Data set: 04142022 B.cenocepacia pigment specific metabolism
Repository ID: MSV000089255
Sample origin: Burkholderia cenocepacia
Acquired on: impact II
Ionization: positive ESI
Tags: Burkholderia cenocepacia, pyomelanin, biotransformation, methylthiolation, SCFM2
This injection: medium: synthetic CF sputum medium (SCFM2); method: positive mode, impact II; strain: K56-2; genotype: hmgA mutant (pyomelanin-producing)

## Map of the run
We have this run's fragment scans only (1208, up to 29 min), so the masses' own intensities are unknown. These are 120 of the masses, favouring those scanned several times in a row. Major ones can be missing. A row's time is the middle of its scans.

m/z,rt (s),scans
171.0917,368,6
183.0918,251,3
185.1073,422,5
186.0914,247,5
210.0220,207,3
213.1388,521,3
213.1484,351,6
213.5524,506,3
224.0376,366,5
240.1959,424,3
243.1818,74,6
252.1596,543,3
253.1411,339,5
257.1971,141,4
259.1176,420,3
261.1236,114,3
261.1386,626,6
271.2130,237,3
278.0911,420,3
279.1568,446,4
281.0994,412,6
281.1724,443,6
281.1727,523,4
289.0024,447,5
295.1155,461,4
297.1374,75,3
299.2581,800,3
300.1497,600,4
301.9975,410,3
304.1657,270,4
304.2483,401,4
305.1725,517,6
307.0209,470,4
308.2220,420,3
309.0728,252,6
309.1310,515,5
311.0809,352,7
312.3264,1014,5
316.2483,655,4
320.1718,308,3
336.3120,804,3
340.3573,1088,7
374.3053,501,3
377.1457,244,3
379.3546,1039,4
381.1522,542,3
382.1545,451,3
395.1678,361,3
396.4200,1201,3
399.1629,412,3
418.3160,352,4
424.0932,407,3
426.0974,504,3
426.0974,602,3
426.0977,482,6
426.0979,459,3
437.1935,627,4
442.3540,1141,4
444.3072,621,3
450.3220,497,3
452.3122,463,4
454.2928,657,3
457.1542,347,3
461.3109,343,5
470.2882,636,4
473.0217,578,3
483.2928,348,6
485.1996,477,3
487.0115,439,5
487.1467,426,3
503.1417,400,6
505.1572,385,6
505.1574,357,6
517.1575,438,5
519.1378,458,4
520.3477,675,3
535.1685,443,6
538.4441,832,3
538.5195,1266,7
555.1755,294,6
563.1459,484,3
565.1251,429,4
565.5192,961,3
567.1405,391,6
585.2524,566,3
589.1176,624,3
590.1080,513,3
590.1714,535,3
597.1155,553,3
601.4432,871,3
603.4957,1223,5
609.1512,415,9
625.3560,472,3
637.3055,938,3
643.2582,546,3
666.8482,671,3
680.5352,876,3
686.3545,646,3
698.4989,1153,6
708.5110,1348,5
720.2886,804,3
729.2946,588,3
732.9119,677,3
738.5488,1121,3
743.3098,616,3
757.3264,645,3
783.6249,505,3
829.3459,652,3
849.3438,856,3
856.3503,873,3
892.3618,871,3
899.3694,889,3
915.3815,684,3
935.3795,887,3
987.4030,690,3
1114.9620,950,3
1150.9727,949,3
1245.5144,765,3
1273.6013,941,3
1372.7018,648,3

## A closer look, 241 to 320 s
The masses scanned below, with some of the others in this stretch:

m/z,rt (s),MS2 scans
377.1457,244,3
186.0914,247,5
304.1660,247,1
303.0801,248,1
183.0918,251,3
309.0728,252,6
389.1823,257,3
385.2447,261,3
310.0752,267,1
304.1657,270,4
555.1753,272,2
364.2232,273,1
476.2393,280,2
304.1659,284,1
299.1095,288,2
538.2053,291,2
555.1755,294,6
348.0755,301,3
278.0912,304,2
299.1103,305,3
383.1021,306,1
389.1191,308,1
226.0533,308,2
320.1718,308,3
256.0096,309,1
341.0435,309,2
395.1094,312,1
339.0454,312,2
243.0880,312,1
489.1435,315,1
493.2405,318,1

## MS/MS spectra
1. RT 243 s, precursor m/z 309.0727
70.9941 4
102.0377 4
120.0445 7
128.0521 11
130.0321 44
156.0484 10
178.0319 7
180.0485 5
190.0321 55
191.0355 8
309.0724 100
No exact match. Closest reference: Pyochelin Methyl Ester, COC(=O)C1CSC(C2CSC(c3ccccc3O)=N2)N1C ([M+H]+ 339.0832), shifted by -30.0106 (-CH2O). Formula C14H16N2O2S2, [M+H]+. The scaffold is a hypothesis.
Peak assignments: 70.9941: C3H3S+; 102.0377: C4H8NS+; 120.0445: C7H6NO+; 128.0521: C6H10NS+; 130.0321: C5H8NOS+; 156.0484: C7H10NOS+; 180.0485: C9H10NOS+; 190.0321: C10H8NOS+; 309.0724: precursor

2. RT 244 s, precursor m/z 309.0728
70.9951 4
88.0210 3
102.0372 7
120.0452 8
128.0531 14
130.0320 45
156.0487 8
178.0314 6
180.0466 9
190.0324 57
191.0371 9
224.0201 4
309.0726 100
Likely formula C14H16N2O2S2 ([M+H]+, ion C14H17N2O2S2+). (p = 0.97).
Possible structures for C14H16N2O2S2 [M+H]+ (probability): CN1C(C=O)CSC1C1CSC(c2ccccc2O)=N1 (in silico), p=17%; none of these, p=83%
Peak assignments: 70.9951: C3H3S+; 88.0210: C3H6NS+; 102.0372: C4H8NS+; 120.0452: C7H6NO+; 128.0531: C6H10NS+; 130.0320: C5H8NOS+; 178.0314: C9H8NOS+; 190.0324: C10H8NOS+; 224.0201: C10H10NOS2+ (C4H7NO lost); 309.0726: precursor

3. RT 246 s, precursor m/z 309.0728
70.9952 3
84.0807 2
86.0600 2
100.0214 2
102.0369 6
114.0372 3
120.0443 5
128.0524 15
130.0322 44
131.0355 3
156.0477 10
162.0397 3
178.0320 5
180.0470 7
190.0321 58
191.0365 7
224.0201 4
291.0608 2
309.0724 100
Likely formula C14H16N2O2S2 ([M+H]+, ion C14H17N2O2S2+). (p = 0.97).
Possible structures for C14H16N2O2S2 [M+H]+ (probability): CN1C(C=O)CSC1C1CSC(c2ccccc2O)=N1 (in silico), p=17%; none of these, p=83%
Peak assignments: 70.9952: C3H3S+; 100.0214: C4H6NS+; 102.0369: C4H8NS+; 114.0372: C5H8NS+; 120.0443: C7H6NO+; 128.0524: C6H10NS+; 130.0322: C5H8NOS+; 156.0477: C7H10NOS+; 162.0397: C6H12NS2+; 178.0320: C9H8NOS+; 180.0470: C9H10NOS+; 190.0321: C10H8NOS+; 224.0201: C10H10NOS2+ (C4H7NO lost); 309.0724: precursor

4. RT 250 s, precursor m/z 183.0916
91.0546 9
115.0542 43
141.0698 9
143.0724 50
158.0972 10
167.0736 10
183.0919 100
Ion formula C12H11N2+; adduct and structure open. (p = 0.99).
Peak assignments: 91.0546: C7H7+ (C5H4N2 lost); 115.0542: C9H7+ (C3H4N2 lost); 141.0698: C11H9+ (CH2N2 lost); 143.0724: C10H9N+•; 167.0736: C12H9N+•; 183.0919: precursor

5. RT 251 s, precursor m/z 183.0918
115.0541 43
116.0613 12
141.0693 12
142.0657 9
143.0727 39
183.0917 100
Likely formula C12H10N2 ([M+H]+, ion C12H11N2+). (p = 0.98).
Possible structures for C12H10N2 [M+H]+ (probability): Harman, Cc1nccc2c1[nH]c1ccccc12, p=27%; none of these, p=73%
Peak assignments: 115.0541: C9H7+ (C3H4N2 lost); 116.0613: C9H8+•; 141.0693: C11H9+ (CH2N2 lost); 142.0657: C10H8N+ (C2H3N lost); 143.0727: C10H9N+•; 183.0917: precursor

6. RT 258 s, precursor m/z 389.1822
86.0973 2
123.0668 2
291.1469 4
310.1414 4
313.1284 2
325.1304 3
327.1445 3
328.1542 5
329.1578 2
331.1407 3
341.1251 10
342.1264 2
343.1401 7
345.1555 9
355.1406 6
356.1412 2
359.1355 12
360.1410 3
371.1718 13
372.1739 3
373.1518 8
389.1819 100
Tentative composition C19H25N4O5+. (p = 0.59).
Peak assignments: 86.0973: C5H12N+; 123.0668: C5H7N4+; 291.1469: C16H21NO4+•; 310.1414: C17H18N4O2+•; 313.1284: C16H17N4O3+ (C3H8O2 lost); 327.1445: C17H19N4O3+ (C2H6O2 lost); 331.1407: C16H19N4O4+ (C3H6O lost); 341.1251: C17H17N4O4+; 343.1401: C17H19N4O4+ (C2H6O lost); 345.1555: C17H21N4O4+ (C2H4O lost); 355.1406: C18H19N4O4+; 359.1355: C17H19N4O5+ (C2H6 lost); 371.1718: C19H23N4O4+ (H2O lost); 373.1518: C18H21N4O5+ (CH4 lost); 389.1819: precursor

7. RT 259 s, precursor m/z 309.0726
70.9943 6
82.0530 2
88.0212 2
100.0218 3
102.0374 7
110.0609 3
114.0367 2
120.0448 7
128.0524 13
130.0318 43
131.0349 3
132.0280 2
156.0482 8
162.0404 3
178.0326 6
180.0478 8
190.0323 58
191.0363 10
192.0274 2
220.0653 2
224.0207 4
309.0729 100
Likely formula C14H16N2O2S2 ([M+H]+, ion C14H17N2O2S2+). (p = 0.97).
Possible structures for C14H16N2O2S2 [M+H]+ (probability): CN1C(C=O)CSC1C1CSC(c2ccccc2O)=N1 (in silico), p=17%; none of these, p=83%
Peak assignments: 70.9943: C3H3S+; 88.0212: C3H6NS+; 100.0218: C4H6NS+; 102.0374: C4H8NS+; 110.0609: C6H8NO+; 114.0367: C5H8NS+; 120.0448: C7H6NO+; 128.0524: C6H10NS+; 130.0318: C5H8NOS+; 156.0482: C7H10NOS+; 162.0404: C6H12NS2+; 178.0326: C9H8NOS+; 180.0478: C9H10NOS+; 190.0323: C10H8NOS+; 224.0207: C10H10NOS2+ (C4H7NO lost); 309.0729: precursor

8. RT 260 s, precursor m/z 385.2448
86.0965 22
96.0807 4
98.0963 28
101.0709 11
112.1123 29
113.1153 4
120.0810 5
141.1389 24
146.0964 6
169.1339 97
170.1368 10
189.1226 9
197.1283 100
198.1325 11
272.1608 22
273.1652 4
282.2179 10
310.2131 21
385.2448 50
Likely formula C18H32N4O5 ([M+H]+, ion C18H33N4O5+). (p = 0.97). Class: Carboxylic acids and derivatives.
Peak assignments: 86.0965: C5H12N+; 96.0807: C6H10N+; 98.0963: C6H12N+; 101.0709: C4H9N2O+; 112.1123: C7H14N+; 120.0810: C8H10N+; 141.1389: C8H17N2+; 146.0964: C10H12N+; 169.1339: C9H17N2O+; 189.1226: C8H17N2O3+; 197.1283: C10H17N2O2+; 272.1608: C12H22N3O4+; 282.2179: C15H28N3O2+; 310.2131: C16H28N3O3+ (C2H5NO2 lost); 385.2448: precursor

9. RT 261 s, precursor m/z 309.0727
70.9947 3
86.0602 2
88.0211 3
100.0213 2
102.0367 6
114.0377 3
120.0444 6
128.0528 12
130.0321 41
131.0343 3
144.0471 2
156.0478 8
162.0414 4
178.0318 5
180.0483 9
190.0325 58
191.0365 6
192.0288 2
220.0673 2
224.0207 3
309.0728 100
Likely formula C14H16N2O2S2 ([M+H]+, ion C14H17N2O2S2+). (p = 0.97).
Possible structures for C14H16N2O2S2 [M+H]+ (probability): CN1C(C=O)CSC1C1CSC(c2ccccc2O)=N1 (in silico), p=17%; none of these, p=83%
Peak assignments: 70.9947: C3H3S+; 88.0211: C3H6NS+; 102.0367: C4H8NS+; 114.0377: C5H8NS+; 120.0444: C7H6NO+; 128.0528: C6H10NS+; 130.0321: C5H8NOS+; 156.0478: C7H10NOS+; 162.0414: C6H12NS2+; 178.0318: C9H8NOS+; 180.0483: C9H10NOS+; 190.0325: C10H8NOS+; 224.0207: C10H10NOS2+ (C4H7NO lost); 309.0728: precursor

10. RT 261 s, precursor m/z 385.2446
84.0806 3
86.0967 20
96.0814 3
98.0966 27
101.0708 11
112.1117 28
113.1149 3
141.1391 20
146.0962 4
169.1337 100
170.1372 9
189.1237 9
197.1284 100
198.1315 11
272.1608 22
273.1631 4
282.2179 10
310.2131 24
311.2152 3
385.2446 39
Likely formula C18H32N4O5 ([M+H]+, ion C18H33N4O5+). (p = 0.97). Class: Carboxylic acids and derivatives.
Peak assignments: 86.0967: C5H12N+; 98.0966: C6H12N+; 101.0708: C4H9N2O+; 112.1117: C7H14N+; 141.1391: C8H17N2+; 169.1337: C9H17N2O+; 189.1237: C8H17N2O3+; 197.1284: C10H17N2O2+; 272.1608: C12H22N3O4+; 282.2179: C15H28N3O2+; 310.2131: C16H28N3O3+ (C2H5NO2 lost); 385.2446: precursor

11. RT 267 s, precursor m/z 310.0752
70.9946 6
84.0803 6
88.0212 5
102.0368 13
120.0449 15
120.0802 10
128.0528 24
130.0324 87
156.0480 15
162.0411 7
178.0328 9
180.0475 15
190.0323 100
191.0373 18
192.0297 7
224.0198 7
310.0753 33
Low-mass fragments fit 120.0802 C8H10N+, 84.0803 C5H10N+. Candidate ion formulas, none certain: C14H16NO5S+, score 0.36.

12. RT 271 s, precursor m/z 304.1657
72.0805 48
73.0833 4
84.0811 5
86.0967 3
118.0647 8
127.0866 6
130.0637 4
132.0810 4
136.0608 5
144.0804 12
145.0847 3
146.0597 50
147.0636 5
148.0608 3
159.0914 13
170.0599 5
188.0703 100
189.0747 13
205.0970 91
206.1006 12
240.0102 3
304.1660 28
[M+H]+, C16H21N3O3, CC(C)C(N)C(=O)NC(Cc1c[nH]c2ccccc12)C(=O)O, Val-trp [level 2] Isomers are not excluded. (Organic acids and derivatives / Carboxylic acids and derivatives).
Peak assignments: 72.0805: C4H10N+ valine immonium; 84.0811: C5H10N+; 86.0967: C5H12N+; 127.0866: C6H11N2O+; 132.0810: C9H10N+ (piece *Cc1c[nH]c2ccccc12); 144.0804: C10H10N+; 146.0597: C9H8NO+; 159.0914: C10H11N2+ tryptophan immonium; 170.0599: C11H8NO+; 188.0703: C11H10NO2+ (piece *C(Cc1c[nH]c2ccccc12)C(=O)O); 205.0970: C11H13N2O2+ (piece *NC(Cc1c[nH]c2ccccc12)C(=O)O); 304.1660: precursor

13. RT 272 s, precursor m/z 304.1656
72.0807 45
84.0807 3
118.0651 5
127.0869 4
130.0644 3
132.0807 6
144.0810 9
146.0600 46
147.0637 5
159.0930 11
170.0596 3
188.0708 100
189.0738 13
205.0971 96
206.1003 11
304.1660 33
Neutral formula C16H21N3O3 ([M+H]+); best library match Val-trp, SMILES CC(C)C(N)C(=O)NC(Cc1c[nH]c2ccccc12)C(=O)O. No standard was run, so an isomer is possible. Class: Organic acids and derivatives > Carboxylic acids and derivatives.
Peak assignments: 72.0807: C4H10N+ valine immonium; 84.0807: C5H10N+; 127.0869: C6H11N2O+; 130.0644: C9H8N+ indolylmethyl (quinolinium); 132.0807: C9H10N+ (piece *Cc1c[nH]c2ccccc12); 144.0810: C10H10N+; 146.0600: C9H8NO+; 170.0596: C11H8NO+; 188.0708: C11H10NO2+ (piece *C(Cc1c[nH]c2ccccc12)C(=O)O); 205.0971: C11H13N2O2+ (piece *NC(Cc1c[nH]c2ccccc12)C(=O)O); 304.1660: precursor

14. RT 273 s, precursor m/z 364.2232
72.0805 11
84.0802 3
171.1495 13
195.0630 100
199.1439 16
Likely formula C19H29N3O4 ([M+H]+, ion C19H30N3O4+). (p = 0.79). Class: Benzene and substituted derivatives.
Peak assignments: 72.0805: C4H10N+; 171.1495: C9H19N2O+; 195.0630: C8H9N3O3+•; 199.1439: C10H19N2O2+

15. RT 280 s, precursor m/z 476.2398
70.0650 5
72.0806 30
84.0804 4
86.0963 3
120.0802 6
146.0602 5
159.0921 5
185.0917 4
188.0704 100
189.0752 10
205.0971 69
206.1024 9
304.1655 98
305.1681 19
Low-mass fragments fit 120.0802 C8H10N+, 72.0806 C4H10N+. Candidate ion formulas, none certain: C24H34N3O7+, score 0.17.

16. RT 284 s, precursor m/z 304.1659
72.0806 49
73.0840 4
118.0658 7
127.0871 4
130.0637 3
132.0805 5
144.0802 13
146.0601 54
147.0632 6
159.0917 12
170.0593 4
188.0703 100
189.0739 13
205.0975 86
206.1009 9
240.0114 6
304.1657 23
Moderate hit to Val-trp, C(=O)(O)C(Cc1c[nH]c2ccccc12)NC(=O)C(N)C(C)C; C16H21N3O3 as [M+H]+. The formula is firmer than the structure. Compound class: Organic acids and derivatives > Carboxylic acids and derivatives.
Peak assignments: 72.0806: C4H10N+; 127.0871: C6H11N2O+; 132.0805: C9H10N+; 144.0802: C10H10N+; 146.0601: C9H8NO+; 159.0917: C10H11N2+; 170.0593: C11H8NO+; 188.0703: C11H10NO2+; 205.0975: C11H13N2O2+ (C5H9NO lost); 304.1657: precursor

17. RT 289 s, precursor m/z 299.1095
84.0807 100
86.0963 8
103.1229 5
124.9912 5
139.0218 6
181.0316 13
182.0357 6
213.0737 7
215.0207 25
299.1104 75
Low-mass fragments fit 86.0963 C5H12N+, 84.0807 C5H10N+.

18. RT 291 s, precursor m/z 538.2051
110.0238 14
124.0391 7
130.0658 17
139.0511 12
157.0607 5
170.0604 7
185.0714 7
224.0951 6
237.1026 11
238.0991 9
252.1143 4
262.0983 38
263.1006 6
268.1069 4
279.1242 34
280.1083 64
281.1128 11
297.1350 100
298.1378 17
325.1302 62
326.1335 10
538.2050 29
Low-mass fragments fit 157.0607 C6H9N2O3+, 124.0391 C6H6NO2+, 110.0238 C5H4NO2+.

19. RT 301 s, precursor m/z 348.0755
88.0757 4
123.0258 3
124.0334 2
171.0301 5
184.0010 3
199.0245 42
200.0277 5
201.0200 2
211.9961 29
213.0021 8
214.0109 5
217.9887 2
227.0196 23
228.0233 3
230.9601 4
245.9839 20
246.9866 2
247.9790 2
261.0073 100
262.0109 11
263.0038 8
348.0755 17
Tentative composition C14H22NO3S3+. (p = 0.87).
Peak assignments: 171.0301: C8H11S2+; 199.0245: C9H11OS2+; 211.9961: C9H8O2S2+•; 227.0196: C10H11O2S2+; 245.9839: C9H10O2S3+•; 261.0073: C10H13O2S3+ (C4H9NO lost); 348.0755: precursor

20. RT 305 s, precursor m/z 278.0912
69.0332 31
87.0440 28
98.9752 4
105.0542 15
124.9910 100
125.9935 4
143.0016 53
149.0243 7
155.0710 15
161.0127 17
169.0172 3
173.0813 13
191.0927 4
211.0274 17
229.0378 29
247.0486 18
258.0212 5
Neutral losses: CH5N to 247.0486. Low-mass fragments fit 105.0542 C4H9O3+, 87.0440 C4H7O2+, 69.0332 C4H5O+.

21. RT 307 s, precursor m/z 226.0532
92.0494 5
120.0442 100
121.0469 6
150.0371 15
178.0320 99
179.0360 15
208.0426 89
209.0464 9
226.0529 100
Likely formula C10H11NO3S ([M+H]+, ion C10H12NO3S+). (p = 0.94).
Possible structures for C10H11NO3S [M+H]+ (probability): OCC1N=C(c2ccccc2O)SC1O (in silico), p=5%; Oc1ccccc1C1=NC(C(O)O)CS1 (in silico), p=4%; OCC1(O)CSC(c2ccccc2O)=N1 (in silico), p=3%; none of these, p=88%
Peak assignments: 92.0494: C6H6N+; 120.0442: C7H6NO+; 150.0371: C8H8NS+ (C2H4O3 lost); 178.0320: C9H8NOS+ (CH4O2 lost); 208.0426: C10H10NO2S+ (H2O lost); 226.0529: precursor

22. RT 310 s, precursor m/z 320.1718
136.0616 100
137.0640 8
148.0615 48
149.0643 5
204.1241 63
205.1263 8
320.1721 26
Likely formula C15H21N5O3 ([M+H]+, ion C15H22N5O3+). (p = 0.99).
Peak assignments: 136.0616: C5H6N5+; 148.0615: C6H6N5+; 204.1241: C10H14N5+; 320.1721: precursor

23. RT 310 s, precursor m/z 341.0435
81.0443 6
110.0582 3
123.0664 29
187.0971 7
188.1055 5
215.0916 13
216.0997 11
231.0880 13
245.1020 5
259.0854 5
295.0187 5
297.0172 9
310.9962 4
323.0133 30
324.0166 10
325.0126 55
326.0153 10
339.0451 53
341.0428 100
Low-mass fragments fit 123.0664 C5H7N4+, 81.0443 C4H5N2+.

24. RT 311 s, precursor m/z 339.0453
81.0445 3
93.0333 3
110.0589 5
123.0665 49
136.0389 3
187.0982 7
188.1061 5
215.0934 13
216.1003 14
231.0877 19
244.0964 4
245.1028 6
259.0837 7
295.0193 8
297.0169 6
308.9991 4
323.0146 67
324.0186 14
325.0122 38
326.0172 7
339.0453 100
Likely Brodimoprim, COc1cc(Cc2cnc(N)nc2N)cc(OC)c1Br (C13H15BrN4O2, [M+H]+). (p = 0.78). Class: Phenol ethers.
Possible structures for C13H15BrN4O2 [M+H]+ (probability): Brodimoprim, COc1cc(Cc2cnc(N)nc2N)cc(OC)c1Br, p=78%; COc1cc(Cc2cnc(N)nc2N)cc(Br)c1OC, p=12%; none of these, p=10%
Peak assignments: 81.0445: C4H5N2+; 93.0333: C6H5O+; 123.0665: C5H7N4+ (piece *Cc1cnc(N)nc1N); 136.0389: C7H6NO2+; 187.0982: C10H11N4+; 188.1061: C12H14NO+; 215.0934: C11H11N4O+; 216.1003: C11H12N4O+•; 231.0877: C11H11N4O2+; 245.1028: C12H13N4O2+ (CH3Br lost); 295.0193: C11H12BrN4O+ (C2H4O lost); 308.9991: C11H10BrN4O2+ (C2H6 lost); 323.0146: C12H12BrN4O2+ (CH4 lost); 339.0453: precursor

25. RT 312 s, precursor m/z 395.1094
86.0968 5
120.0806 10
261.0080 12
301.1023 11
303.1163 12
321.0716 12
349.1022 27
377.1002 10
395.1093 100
Tentative composition C18H23N2O4S2+. (p = 0.86).
Possible structures for C18H22N2O4S2 [M+H]+ (probability): 2-(azocan-1-yl)-5-(thiophen-2-ylsulfonylamino)benzoic acid, O=C(O)c1cc(NS(=O)(=O)c2cccs2)ccc1N1CCCCCCC1, p=11%; CSCCC(C(=O)O)N(c1cccc(N)c1)c1ccccc1S(C)(=O)=O, p=5%; none of these, p=84%
Peak assignments: 86.0968: C5H12N+; 120.0806: C8H10N+; 261.0080: C12H7NO4S+•; 303.1163: C16H19N2O2S+ (C2H4O2S lost); 321.0716: C15H17N2O2S2+ (C3H6O2 lost); 395.1093: precursor

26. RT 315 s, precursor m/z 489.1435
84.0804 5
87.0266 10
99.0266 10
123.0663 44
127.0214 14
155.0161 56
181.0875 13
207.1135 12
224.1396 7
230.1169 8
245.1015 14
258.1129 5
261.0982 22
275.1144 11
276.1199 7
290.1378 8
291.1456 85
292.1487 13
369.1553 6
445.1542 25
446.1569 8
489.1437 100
Neutral losses: CO2 to 445.1542. Low-mass fragments fit 123.0663 C5H7N4+, 84.0804 C5H10N+. Candidate ion formulas, none certain: C22H25N4O7S+, score 0.15.

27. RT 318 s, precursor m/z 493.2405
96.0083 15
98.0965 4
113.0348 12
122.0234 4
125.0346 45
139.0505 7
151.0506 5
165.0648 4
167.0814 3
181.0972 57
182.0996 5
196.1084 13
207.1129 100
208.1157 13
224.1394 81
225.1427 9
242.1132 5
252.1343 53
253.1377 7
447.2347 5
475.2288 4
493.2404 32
Tentative composition C22H33N6O7+. (p = 0.54).
Peak assignments: 96.0083: C4H2NO2+; 98.0965: C6H12N+; 113.0348: C4H5N2O2+; 125.0346: C5H5N2O2+; 139.0505: C6H7N2O2+; 151.0506: C7H7N2O2+; 181.0972: C9H13N2O2+; 196.1084: C9H14N3O2+; 207.1129: C11H15N2O2+; 224.1394: C11H18N3O2+; 242.1132: C10H16N3O4+; 252.1343: C12H18N3O3+; 447.2347: C21H31N6O5+ (CH2O2 lost); 493.2404: precursor

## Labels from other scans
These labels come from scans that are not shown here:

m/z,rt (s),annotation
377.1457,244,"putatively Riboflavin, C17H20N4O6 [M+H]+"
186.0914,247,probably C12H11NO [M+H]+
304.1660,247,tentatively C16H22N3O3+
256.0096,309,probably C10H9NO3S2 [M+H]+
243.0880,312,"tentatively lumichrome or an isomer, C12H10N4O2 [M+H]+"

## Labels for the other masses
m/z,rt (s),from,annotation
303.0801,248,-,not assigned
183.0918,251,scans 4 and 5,probably C12H10N2 [M+H]+
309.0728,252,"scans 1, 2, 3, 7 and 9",probably C14H16N2O2S2 [M+H]+
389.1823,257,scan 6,tentatively C19H25N4O5+
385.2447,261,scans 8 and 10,probably C18H32N4O5 [M+H]+
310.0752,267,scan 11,not assigned
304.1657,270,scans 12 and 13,"putatively Val-trp, C16H21N3O3 [M+H]+"
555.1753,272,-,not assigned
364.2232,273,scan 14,probably C19H29N3O4 [M+H]+
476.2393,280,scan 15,not assigned
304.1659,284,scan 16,"tentatively Val-trp or an isomer, C16H21N3O3 [M+H]+"
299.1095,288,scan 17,not assigned
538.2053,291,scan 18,not assigned
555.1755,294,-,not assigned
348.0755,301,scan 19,tentatively C14H22NO3S3+
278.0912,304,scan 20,not assigned
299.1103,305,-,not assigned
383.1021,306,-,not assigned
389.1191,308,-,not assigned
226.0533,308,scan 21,probably C10H11NO3S [M+H]+
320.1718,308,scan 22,probably C15H21N5O3 [M+H]+
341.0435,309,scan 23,not assigned
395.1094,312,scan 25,tentatively C18H23N2O4S2+
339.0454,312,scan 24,"likely Brodimoprim, C13H15BrN4O2 [M+H]+"
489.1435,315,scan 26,not assigned
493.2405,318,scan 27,tentatively C22H33N6O7+